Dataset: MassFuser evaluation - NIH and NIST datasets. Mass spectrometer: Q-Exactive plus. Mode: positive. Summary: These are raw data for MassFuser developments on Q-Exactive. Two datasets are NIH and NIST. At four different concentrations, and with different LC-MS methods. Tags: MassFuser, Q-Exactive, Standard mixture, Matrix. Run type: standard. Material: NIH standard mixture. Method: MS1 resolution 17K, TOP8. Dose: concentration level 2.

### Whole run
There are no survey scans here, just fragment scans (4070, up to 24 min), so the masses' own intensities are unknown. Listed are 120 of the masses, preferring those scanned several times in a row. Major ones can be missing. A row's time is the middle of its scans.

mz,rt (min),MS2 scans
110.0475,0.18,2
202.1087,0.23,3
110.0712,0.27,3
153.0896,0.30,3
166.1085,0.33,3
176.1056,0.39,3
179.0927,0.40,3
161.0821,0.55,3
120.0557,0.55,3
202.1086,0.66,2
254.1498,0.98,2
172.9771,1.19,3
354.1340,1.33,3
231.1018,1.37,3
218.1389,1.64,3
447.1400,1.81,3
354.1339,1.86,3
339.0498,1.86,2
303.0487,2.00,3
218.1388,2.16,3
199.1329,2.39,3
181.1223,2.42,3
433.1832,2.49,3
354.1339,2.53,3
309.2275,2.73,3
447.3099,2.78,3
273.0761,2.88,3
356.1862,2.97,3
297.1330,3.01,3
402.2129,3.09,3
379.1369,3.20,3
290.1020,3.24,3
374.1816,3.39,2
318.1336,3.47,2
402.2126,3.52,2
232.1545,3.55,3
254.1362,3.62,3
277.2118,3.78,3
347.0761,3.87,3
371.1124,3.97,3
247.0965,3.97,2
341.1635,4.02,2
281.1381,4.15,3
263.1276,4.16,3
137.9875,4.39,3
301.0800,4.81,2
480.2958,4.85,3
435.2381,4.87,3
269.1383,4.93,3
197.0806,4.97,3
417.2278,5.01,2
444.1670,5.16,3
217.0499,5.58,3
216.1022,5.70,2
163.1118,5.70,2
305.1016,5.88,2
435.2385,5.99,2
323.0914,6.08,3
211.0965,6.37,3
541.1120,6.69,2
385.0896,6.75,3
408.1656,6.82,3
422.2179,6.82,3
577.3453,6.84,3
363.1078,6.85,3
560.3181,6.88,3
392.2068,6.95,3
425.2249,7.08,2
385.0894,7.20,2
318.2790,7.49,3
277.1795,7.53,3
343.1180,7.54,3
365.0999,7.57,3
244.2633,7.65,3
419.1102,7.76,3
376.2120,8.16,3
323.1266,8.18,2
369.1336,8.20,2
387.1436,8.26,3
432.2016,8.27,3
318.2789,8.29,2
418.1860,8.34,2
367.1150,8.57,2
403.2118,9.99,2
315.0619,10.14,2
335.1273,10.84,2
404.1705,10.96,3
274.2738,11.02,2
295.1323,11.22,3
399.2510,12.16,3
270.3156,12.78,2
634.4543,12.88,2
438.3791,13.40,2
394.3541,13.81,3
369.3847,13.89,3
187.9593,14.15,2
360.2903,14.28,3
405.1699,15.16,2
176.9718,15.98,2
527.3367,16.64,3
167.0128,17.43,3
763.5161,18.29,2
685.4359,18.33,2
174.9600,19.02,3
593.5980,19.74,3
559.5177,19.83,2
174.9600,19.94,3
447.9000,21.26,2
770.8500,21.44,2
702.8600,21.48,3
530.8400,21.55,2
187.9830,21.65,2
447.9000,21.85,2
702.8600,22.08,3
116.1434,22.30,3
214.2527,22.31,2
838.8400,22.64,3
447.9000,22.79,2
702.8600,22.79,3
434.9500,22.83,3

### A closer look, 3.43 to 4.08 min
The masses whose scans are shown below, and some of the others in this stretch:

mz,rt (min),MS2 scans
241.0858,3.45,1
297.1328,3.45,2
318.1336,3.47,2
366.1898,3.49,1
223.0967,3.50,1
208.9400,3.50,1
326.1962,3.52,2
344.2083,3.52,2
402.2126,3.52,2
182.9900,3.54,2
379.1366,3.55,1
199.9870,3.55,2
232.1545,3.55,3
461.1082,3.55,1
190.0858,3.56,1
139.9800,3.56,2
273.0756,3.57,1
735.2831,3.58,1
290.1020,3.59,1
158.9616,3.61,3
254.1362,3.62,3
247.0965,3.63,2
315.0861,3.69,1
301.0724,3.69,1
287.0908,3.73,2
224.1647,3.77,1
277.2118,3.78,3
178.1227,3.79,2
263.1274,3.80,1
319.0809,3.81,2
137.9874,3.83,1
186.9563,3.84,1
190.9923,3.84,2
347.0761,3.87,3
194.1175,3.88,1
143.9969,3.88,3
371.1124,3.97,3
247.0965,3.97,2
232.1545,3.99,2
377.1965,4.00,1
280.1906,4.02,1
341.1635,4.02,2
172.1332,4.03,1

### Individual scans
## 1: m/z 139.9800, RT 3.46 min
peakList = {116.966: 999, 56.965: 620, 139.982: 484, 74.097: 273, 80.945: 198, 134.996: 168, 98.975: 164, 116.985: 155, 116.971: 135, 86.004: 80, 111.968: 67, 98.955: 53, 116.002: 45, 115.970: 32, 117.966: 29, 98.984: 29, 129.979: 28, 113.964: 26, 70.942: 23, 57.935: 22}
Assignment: Reads as inorganic or metal-containing ion.

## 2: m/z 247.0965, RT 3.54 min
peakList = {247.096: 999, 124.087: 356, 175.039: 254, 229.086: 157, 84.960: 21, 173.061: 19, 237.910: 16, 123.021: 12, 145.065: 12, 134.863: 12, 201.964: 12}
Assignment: Ion C14H15O4+, likely [M+H]+ of C14H14O4; structure open.
Peak assignments: 173.061 = C11H9O2+ (C3H6O2 lost); 175.039 = C10H7O3+ (C4H8O lost); 229.086 = C14H13O3+ (H2O lost); 247.096 = precursor
Ranked candidates for C14H14O4 [M+H]+: columbianetin, CC(C)(O)C1Cc2c(ccc3ccc(=O)oc23)O1 (26%); CC1(C)Oc2ccc3ccc(=O)oc3c2CC1O (19%); Marmesin, CC(C)(O)C1Cc2cc3ccc(=O)oc3cc2O1 (16%); Aegelinol, CC1(C)Oc2cc3oc(=O)ccc3cc2CC1O (3%); other (36%)

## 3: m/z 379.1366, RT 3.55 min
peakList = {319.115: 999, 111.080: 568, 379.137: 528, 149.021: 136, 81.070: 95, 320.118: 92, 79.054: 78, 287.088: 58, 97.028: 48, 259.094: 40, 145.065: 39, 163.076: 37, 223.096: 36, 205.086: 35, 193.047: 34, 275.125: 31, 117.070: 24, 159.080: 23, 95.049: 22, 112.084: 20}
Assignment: Composition C17H24NaO8+; not identified further. Class: Carboxylic acids and derivatives.
Peak assignments: 79.054 = C6H7+; 81.070 = C6H9+; 97.028 = C5H5O2+; 111.080 = C7H11O+; 149.021 = C6H6NaO3+; 287.088 = C14H16NaO5+ (C3H8O3 lost); 319.115 = C15H20NaO6+ (C2H4O2 lost); 379.137 = precursor

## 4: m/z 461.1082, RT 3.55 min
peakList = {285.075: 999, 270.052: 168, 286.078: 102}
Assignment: Ion C22H21O11+, likely [M+H]+ of C22H20O11; structure open.
Peak assignments: 270.052 = C15H10O5+•; 285.075 = C16H13O5+

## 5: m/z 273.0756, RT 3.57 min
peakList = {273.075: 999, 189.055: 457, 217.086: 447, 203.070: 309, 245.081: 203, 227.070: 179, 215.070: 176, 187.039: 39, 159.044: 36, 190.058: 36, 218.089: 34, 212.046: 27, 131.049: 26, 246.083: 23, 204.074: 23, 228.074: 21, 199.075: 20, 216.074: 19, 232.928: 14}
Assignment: Putatively 7-methoxy-8-(3-methyl-5-oxo-2H-furan-4-yl)chromen-2-one (C15H12O5, [M+H]+): O=C1OCC(C)=C1c1c(OC)ccc2ccc(=O)oc12.
Peak assignments: 131.049 = C9H7O+; 159.044 = C10H7O2+; 187.039 = C11H7O3+ (C4H6O2 lost); 189.055 = C11H9O3+ (C4H4O2 lost); 199.075 = C13H11O2+ (C2H2O3 lost); 203.070 = C12H11O3+ (C3H2O2 lost); 215.070 = C13H11O3+ (C2H2O2 lost); 217.086 = C13H13O3+ (C2O2 lost); 227.070 = C14H11O3+ (CH2O2 lost); 245.081 = C14H13O4+ (CO lost); 273.075 = precursor

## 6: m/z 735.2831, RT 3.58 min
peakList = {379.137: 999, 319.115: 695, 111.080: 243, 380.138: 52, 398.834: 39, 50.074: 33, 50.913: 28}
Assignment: Composition C34H48NaO16+; not identified further.
Peak assignments: 111.080 = C7H11O+; 319.115 = C15H20NaO6+; 379.137 = C17H24NaO8+

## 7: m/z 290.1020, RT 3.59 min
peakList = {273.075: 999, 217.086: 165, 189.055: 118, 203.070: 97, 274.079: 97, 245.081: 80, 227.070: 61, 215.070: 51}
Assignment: Appears at about the same time as scan 5, and together they fit one molecule, C15H12O5, as [M+H]+ there and [M+NH4]+ here. The ion is then C15H16NO5+.
Peak assignments: 189.055 = C11H9O3+; 203.070 = C12H11O3+ (C3H5NO2 lost); 215.070 = C13H11O3+ (C2H5NO2 lost); 217.086 = C13H13O3+ (C2H3NO2 lost); 227.070 = C14H11O3+ (CH5NO2 lost); 245.081 = C14H13O4+ (CH3NO lost); 273.075 = C15H13O5+ (NH3 lost)
Ranked candidates for C15H12O5 [M+NH4]+: 7-methoxy-8-(3-methyl-5-oxo-2H-furan-4-yl)chromen-2-one, COc1ccc2ccc(=O)oc2c1C1=C(C)COC1=O (39%); 7-methoxy-8-(4-methyl-5-oxo-2H-furan-3-yl)chromen-2-one, COc1ccc2ccc(=O)oc2c1C1=C(C)C(=O)OC1 (18%); 7-methoxy-6-(4-methyl-5-oxo-2H-furan-2-yl)chromen-2-one, COc1cc2oc(=O)ccc2cc1C1C=C(C)C(=O)O1 (4%); other (39%)

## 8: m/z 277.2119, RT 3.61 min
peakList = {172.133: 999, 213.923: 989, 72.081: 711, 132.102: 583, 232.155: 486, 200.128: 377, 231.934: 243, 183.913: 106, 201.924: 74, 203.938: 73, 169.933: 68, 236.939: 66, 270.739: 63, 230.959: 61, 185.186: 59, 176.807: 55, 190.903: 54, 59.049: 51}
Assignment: Ion formula probably C13H29N2O4+. Class: Carboxylic acids and derivatives. This scan alone may not settle the call.
Peak assignments: 59.049 = C3H7O+; 72.081 = C4H10N+; 132.102 = C6H14NO2+; 172.133 = C9H18NO2+; 200.128 = C10H18NO3+; 232.155 = C11H22NO4+ (C2H7N lost)

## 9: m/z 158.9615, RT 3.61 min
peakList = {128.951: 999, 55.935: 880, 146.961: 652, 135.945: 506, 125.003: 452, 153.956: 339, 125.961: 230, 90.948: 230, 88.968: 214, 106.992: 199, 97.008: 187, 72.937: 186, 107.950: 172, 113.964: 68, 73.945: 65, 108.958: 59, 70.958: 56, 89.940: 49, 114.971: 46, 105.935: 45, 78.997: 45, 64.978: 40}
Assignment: Reads as salt cluster ion.

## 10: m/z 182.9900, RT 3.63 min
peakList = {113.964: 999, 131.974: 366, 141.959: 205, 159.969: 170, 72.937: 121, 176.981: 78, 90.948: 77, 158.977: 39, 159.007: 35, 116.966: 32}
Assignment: Reads as inorganic or metal-containing ion.

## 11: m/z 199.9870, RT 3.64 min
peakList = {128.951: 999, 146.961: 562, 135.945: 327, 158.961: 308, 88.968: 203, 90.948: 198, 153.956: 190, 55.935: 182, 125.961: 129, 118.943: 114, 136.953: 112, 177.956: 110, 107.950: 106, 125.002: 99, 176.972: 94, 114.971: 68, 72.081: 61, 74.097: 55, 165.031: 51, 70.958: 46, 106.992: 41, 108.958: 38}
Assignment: Reads as inorganic or metal-containing ion.

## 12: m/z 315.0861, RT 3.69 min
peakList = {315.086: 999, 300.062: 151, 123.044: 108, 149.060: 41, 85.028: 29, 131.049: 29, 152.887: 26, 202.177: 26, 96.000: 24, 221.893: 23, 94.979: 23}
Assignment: Ion C17H15O6+, likely [M+H]+ of C17H14O6; structure open. Class: Isoflavonoids.
Peak assignments: 85.028 = C4H5O2+; 123.044 = C7H7O2+; 131.049 = C9H7O+; 149.060 = C9H9O2+; 300.062 = C16H12O6+•; 315.086 = precursor
Ranked candidates for C17H14O6 [M+H]+: 7,3'-Di-O-methylorobol, COc1cc(O)c2c(=O)c(-c3ccc(O)c(OC)c3)coc2c1 (10%); Odoratin, COc1ccc(-c2coc3cc(O)c(OC)cc3c2=O)cc1O (4%); other (86%)

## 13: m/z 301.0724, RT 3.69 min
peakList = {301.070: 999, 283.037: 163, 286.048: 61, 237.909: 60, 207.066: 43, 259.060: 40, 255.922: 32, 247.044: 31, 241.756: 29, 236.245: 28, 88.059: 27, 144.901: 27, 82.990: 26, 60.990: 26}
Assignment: Ion formula probably C16H13O6+. This scan alone may not settle the call.

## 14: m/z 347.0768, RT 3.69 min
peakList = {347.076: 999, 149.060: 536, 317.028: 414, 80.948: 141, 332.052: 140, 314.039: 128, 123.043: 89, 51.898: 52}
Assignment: [M+H]+ of C17H14O8; a weak lead is COc1c(O)c(OC)c2oc(-c3ccc(O)c(O)c3)cc(=O)c2c1O or something close to it.
Peak assignments: 123.043 = C7H7O2+; 149.060 = C9H9O2+; 317.028 = C15H9O8+ (C2H6 lost); 332.052 = C16H12O8+•; 347.076 = precursor

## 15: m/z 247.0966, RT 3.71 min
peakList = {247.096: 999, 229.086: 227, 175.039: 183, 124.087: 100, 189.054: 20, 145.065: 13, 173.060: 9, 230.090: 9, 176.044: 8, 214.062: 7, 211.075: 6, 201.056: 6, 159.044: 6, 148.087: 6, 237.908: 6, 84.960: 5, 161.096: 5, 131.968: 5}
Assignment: Tentatively Marmesin, CC(C)(O)C1Cc2cc3ccc(=O)oc3cc2O1 (C14H14O4, [M+H]+). Class: Coumarins and derivatives.
Peak assignments: 145.065 = C10H9O+; 173.060 = C11H9O2+ (C3H6O2 lost); 175.039 = C10H7O3+ (C4H8O lost); 189.054 = C11H9O3+ (C3H6O lost); 229.086 = C14H13O3+ (H2O lost); 247.096 = precursor
Ranked candidates for C14H14O4 [M+H]+: Marmesin, CC(C)(O)C1Cc2cc3ccc(=O)oc3cc2O1 (59%); Aegelinol, CC1(C)Oc2cc3oc(=O)ccc3cc2CC1O (7%); CC1(C)Oc2ccc3oc(=O)ccc3c2CC1O (3%); other (31%)

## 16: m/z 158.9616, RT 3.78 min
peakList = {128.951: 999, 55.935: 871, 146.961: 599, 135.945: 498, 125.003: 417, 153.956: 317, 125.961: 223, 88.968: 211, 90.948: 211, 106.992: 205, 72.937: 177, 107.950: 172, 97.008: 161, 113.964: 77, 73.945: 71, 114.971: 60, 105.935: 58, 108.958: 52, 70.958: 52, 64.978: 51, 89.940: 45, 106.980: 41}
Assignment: Reads as salt cluster ion.

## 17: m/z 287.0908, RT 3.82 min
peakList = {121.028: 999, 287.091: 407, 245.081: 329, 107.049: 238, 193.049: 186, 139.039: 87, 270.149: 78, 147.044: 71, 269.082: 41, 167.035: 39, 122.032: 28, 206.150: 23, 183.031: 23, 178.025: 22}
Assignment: Level 2: licochalcone B | C16H14O5 | [M+H]+ | COc1c(C=CC(=O)c2ccc(O)cc2)ccc(O)c1O.
Peak assignments: 107.049 = C7H7O+; 121.028 = C7H5O2+ (*C(=O)c1ccc(O)cc1); 139.039 = C7H7O3+ (*c1ccc(O)c(O)c1OC); 147.044 = C9H7O2+ coumaroyl acylium; 167.035 = C8H7O4+; 193.049 = C10H9O4+ (*C(=O)C=Cc1ccc(O)c(O)c1OC); 245.081 = C14H13O4+ (C2H2O lost); 269.082 = C16H13O4+ (H2O lost); 287.091 = precursor

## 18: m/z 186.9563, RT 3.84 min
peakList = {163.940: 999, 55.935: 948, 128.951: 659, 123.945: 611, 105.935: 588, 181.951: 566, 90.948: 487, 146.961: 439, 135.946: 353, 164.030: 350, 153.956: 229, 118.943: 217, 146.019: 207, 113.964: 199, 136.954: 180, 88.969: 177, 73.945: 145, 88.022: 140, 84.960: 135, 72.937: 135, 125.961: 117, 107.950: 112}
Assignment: Reads as inorganic or metal-containing ion.

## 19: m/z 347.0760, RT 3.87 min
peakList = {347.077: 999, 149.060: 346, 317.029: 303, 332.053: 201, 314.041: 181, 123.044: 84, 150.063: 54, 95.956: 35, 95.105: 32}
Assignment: [M+H]+ of C17H14O8; a weak lead is COc1c(O)c(OC)c2oc(-c3ccc(O)c(O)c3)cc(=O)c2c1O or something close to it.
Peak assignments: 123.044 = C7H7O2+; 149.060 = C9H9O2+; 314.041 = C16H10O7+•; 317.029 = C15H9O8+ (C2H6 lost); 332.053 = C16H12O8+•; 347.077 = precursor

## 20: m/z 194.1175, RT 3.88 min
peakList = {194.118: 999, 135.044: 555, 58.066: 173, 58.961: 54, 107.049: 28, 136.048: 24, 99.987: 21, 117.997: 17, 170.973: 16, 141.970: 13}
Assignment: Tentatively (4-carboxyphenyl)methyl-trimethylazanium, C[N+](C)(C)Cc1ccc(C(=O)O)cc1 (C11H16NO2, [M]+).
Peak assignments: 58.066 = C3H8N+; 107.049 = C7H7O+ (C4H9NO lost); 135.044 = C8H7O2+ (C3H9N lost); 194.118 = precursor
Ranked candidates for C11H16NO2 [M]+: (4-carboxyphenyl)methyl-trimethylazanium, C[N+](C)(C)Cc1ccc(C(=O)O)cc1 (57%); (3-carboxyphenyl)methyl-trimethylazanium, C[N+](C)(C)Cc1cccc(C(=O)O)c1 (6%); other (37%)

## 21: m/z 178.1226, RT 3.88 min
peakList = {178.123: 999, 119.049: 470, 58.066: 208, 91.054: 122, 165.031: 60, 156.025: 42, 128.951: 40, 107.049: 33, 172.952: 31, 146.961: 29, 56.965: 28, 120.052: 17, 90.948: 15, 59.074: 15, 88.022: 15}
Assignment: Composition C11H16NO+; not identified further. This scan alone may not settle the call.
Peak assignments: 58.066 = C3H8N+; 91.054 = C7H7+ (C4H9NO lost); 107.049 = C7H7O+ (C4H9N lost); 119.049 = C8H7O+ (C3H9N lost); 178.123 = precursor
Ranked candidates for C11H16NO [M]+: (2-formylphenyl)methyl-trimethylazanium, C[N+](C)(C)Cc1ccccc1C=O (21%); trimethyl(phenacyl)azanium, C[N+](C)(C)CC(=O)c1ccccc1 (12%); (3-formylphenyl)methyl-trimethylazanium, C[N+](C)(C)Cc1cccc(C=O)c1 (9%); (4-formylphenyl)methyl-trimethylazanium, C[N+](C)(C)Cc1ccc(C=O)cc1 (5%); other (53%)

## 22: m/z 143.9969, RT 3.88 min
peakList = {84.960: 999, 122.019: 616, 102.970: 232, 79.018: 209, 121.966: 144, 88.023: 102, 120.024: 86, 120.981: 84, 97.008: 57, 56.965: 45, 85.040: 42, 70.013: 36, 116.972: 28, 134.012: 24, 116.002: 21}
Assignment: Reads as inorganic or metal-containing ion. This scan alone may not settle the call.

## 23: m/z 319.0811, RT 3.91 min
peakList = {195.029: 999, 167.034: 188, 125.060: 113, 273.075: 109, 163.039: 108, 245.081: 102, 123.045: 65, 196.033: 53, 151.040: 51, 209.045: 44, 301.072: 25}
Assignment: Ion C16H15O7+, likely [M+H]+ of C16H14O7; structure open. Class: Benzene and substituted derivatives.
Peak assignments: 123.045 = C7H7O2+; 125.060 = C7H9O2+; 151.040 = C8H7O3+; 163.039 = C9H7O3+; 167.034 = C8H7O4+; 195.029 = C9H7O5+; 209.045 = C10H9O5+; 245.081 = C14H13O4+ (C2H2O3 lost); 273.075 = C15H13O5+ (CH2O2 lost)

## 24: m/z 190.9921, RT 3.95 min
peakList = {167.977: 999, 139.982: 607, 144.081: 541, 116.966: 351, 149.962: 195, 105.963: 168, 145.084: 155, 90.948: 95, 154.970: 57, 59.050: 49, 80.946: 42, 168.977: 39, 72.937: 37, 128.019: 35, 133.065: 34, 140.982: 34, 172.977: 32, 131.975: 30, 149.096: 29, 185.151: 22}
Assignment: Reads as inorganic or metal-containing ion.

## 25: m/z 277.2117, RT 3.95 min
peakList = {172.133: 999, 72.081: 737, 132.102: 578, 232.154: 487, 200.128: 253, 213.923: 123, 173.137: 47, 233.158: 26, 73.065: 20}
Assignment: Ion formula probably C13H29N2O4+. Class: Carboxylic acids and derivatives.
Peak assignments: 72.081 = C4H10N+; 132.102 = C6H14NO2+; 172.133 = C9H18NO2+; 200.128 = C10H18NO3+; 232.154 = C11H22NO4+ (C2H7N lost)

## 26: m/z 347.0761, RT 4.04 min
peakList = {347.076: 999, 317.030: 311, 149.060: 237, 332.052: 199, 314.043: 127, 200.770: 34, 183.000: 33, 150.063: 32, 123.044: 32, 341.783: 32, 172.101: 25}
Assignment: [M+H]+ of C17H14O8; a weak lead is COc1c(O)c(OC)c2oc(-c3ccc(O)c(O)c3)cc(=O)c2c1O or something close to it.
Peak assignments: 123.044 = C7H7O2+; 149.060 = C9H9O2+; 314.043 = C16H10O7+•; 317.030 = C15H9O8+ (C2H6 lost); 332.052 = C16H12O8+•; 347.076 = precursor

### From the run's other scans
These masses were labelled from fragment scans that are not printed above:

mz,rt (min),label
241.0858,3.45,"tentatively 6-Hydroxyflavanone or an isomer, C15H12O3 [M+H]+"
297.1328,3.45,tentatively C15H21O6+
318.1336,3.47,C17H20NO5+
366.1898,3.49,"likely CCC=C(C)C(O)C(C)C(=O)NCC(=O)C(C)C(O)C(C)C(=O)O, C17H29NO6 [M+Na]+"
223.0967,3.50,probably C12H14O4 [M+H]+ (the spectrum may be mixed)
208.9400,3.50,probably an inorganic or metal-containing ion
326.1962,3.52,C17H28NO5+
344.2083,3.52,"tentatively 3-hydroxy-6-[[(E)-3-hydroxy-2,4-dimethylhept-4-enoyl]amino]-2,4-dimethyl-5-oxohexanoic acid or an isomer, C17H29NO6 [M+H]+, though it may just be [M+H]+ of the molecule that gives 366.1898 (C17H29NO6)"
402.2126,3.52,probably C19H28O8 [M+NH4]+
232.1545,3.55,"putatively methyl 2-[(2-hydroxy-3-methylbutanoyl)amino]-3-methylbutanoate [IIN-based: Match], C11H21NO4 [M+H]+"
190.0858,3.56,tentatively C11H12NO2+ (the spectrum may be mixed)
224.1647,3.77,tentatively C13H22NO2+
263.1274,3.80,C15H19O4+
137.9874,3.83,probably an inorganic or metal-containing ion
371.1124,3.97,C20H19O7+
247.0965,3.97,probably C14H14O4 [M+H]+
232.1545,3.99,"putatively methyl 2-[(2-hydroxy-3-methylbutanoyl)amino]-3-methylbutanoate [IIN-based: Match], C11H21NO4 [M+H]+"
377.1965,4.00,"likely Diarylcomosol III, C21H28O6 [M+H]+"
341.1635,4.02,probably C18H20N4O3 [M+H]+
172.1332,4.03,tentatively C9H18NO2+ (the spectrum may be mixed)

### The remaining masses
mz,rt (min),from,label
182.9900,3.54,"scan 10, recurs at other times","probably an inorganic or metal-containing ion (perhaps background, or a peak's tail)"
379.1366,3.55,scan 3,C17H24NaO8+
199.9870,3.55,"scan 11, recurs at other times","probably an inorganic or metal-containing ion (perhaps background, or a peak's tail)"
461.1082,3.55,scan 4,probably C22H20O11 [M+H]+
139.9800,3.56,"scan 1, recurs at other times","probably an inorganic or metal-containing ion (perhaps background, or a peak's tail)"
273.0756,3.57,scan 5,"putatively 7-methoxy-8-(3-methyl-5-oxo-2H-furan-4-yl)chromen-2-one, C15H12O5 [M+H]+"
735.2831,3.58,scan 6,C34H48NaO16+
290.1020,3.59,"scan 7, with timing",probably [M+NH4]+ of the molecule that gives 273.0756 (C15H12O5)
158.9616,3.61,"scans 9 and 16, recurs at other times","probably a salt cluster ion (perhaps background, or a peak's tail)"
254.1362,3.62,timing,probably [M+Na]+ of the molecule that gives 232.1545 (C11H21NO4)
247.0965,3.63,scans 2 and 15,"tentatively Marmesin, C14H14O4 [M+H]+"
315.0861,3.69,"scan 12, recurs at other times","probably C17H14O6 [M+H]+ (perhaps background, or a peak's tail)"
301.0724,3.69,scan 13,tentatively C16H13O6+
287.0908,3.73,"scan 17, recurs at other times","putatively licochalcone B, C16H14O5 [M+H]+ (perhaps background, or a peak's tail)"
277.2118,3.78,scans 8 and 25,tentatively C13H29N2O4+
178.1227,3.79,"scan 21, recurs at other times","probably C11H16NO+ (perhaps background, or a peak's tail)"
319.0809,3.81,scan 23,probably C16H14O7 [M+H]+
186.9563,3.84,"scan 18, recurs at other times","probably an inorganic or metal-containing ion (perhaps background, or a peak's tail)"
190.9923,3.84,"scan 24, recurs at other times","probably an inorganic or metal-containing ion (perhaps background, or a peak's tail)"
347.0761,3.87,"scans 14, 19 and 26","tentatively COc1c(O)c(OC)c2oc(-c3ccc(O)c(O)c3)cc(=O)c2c1O or an isomer, C17H14O8 [M+H]+"
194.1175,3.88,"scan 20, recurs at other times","tentatively (4-carboxyphenyl)methyl-trimethylazanium, C11H16NO2 [M]+, usually a lab contaminant (perhaps background, or a peak's tail)"
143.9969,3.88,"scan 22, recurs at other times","probably an inorganic or metal-containing ion (perhaps background, or a peak's tail)"
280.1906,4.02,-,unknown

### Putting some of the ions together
- At 3.55 min, 2 masses probably come from one molecule, putatively methyl 2-[(2-hydroxy-3-methylbutanoyl)amino]-3-methylbutanoate [IIN-based: Match] (C11H21NO4): 232.1545 [M+H]+ and 254.1362 [M+Na]+.
- At 3.57 min, 2 masses probably come from one molecule, putatively 7-methoxy-8-(3-methyl-5-oxo-2H-furan-4-yl)chromen-2-one (C15H12O5): 273.0756 [M+H]+ and 290.1020 [M+NH4]+.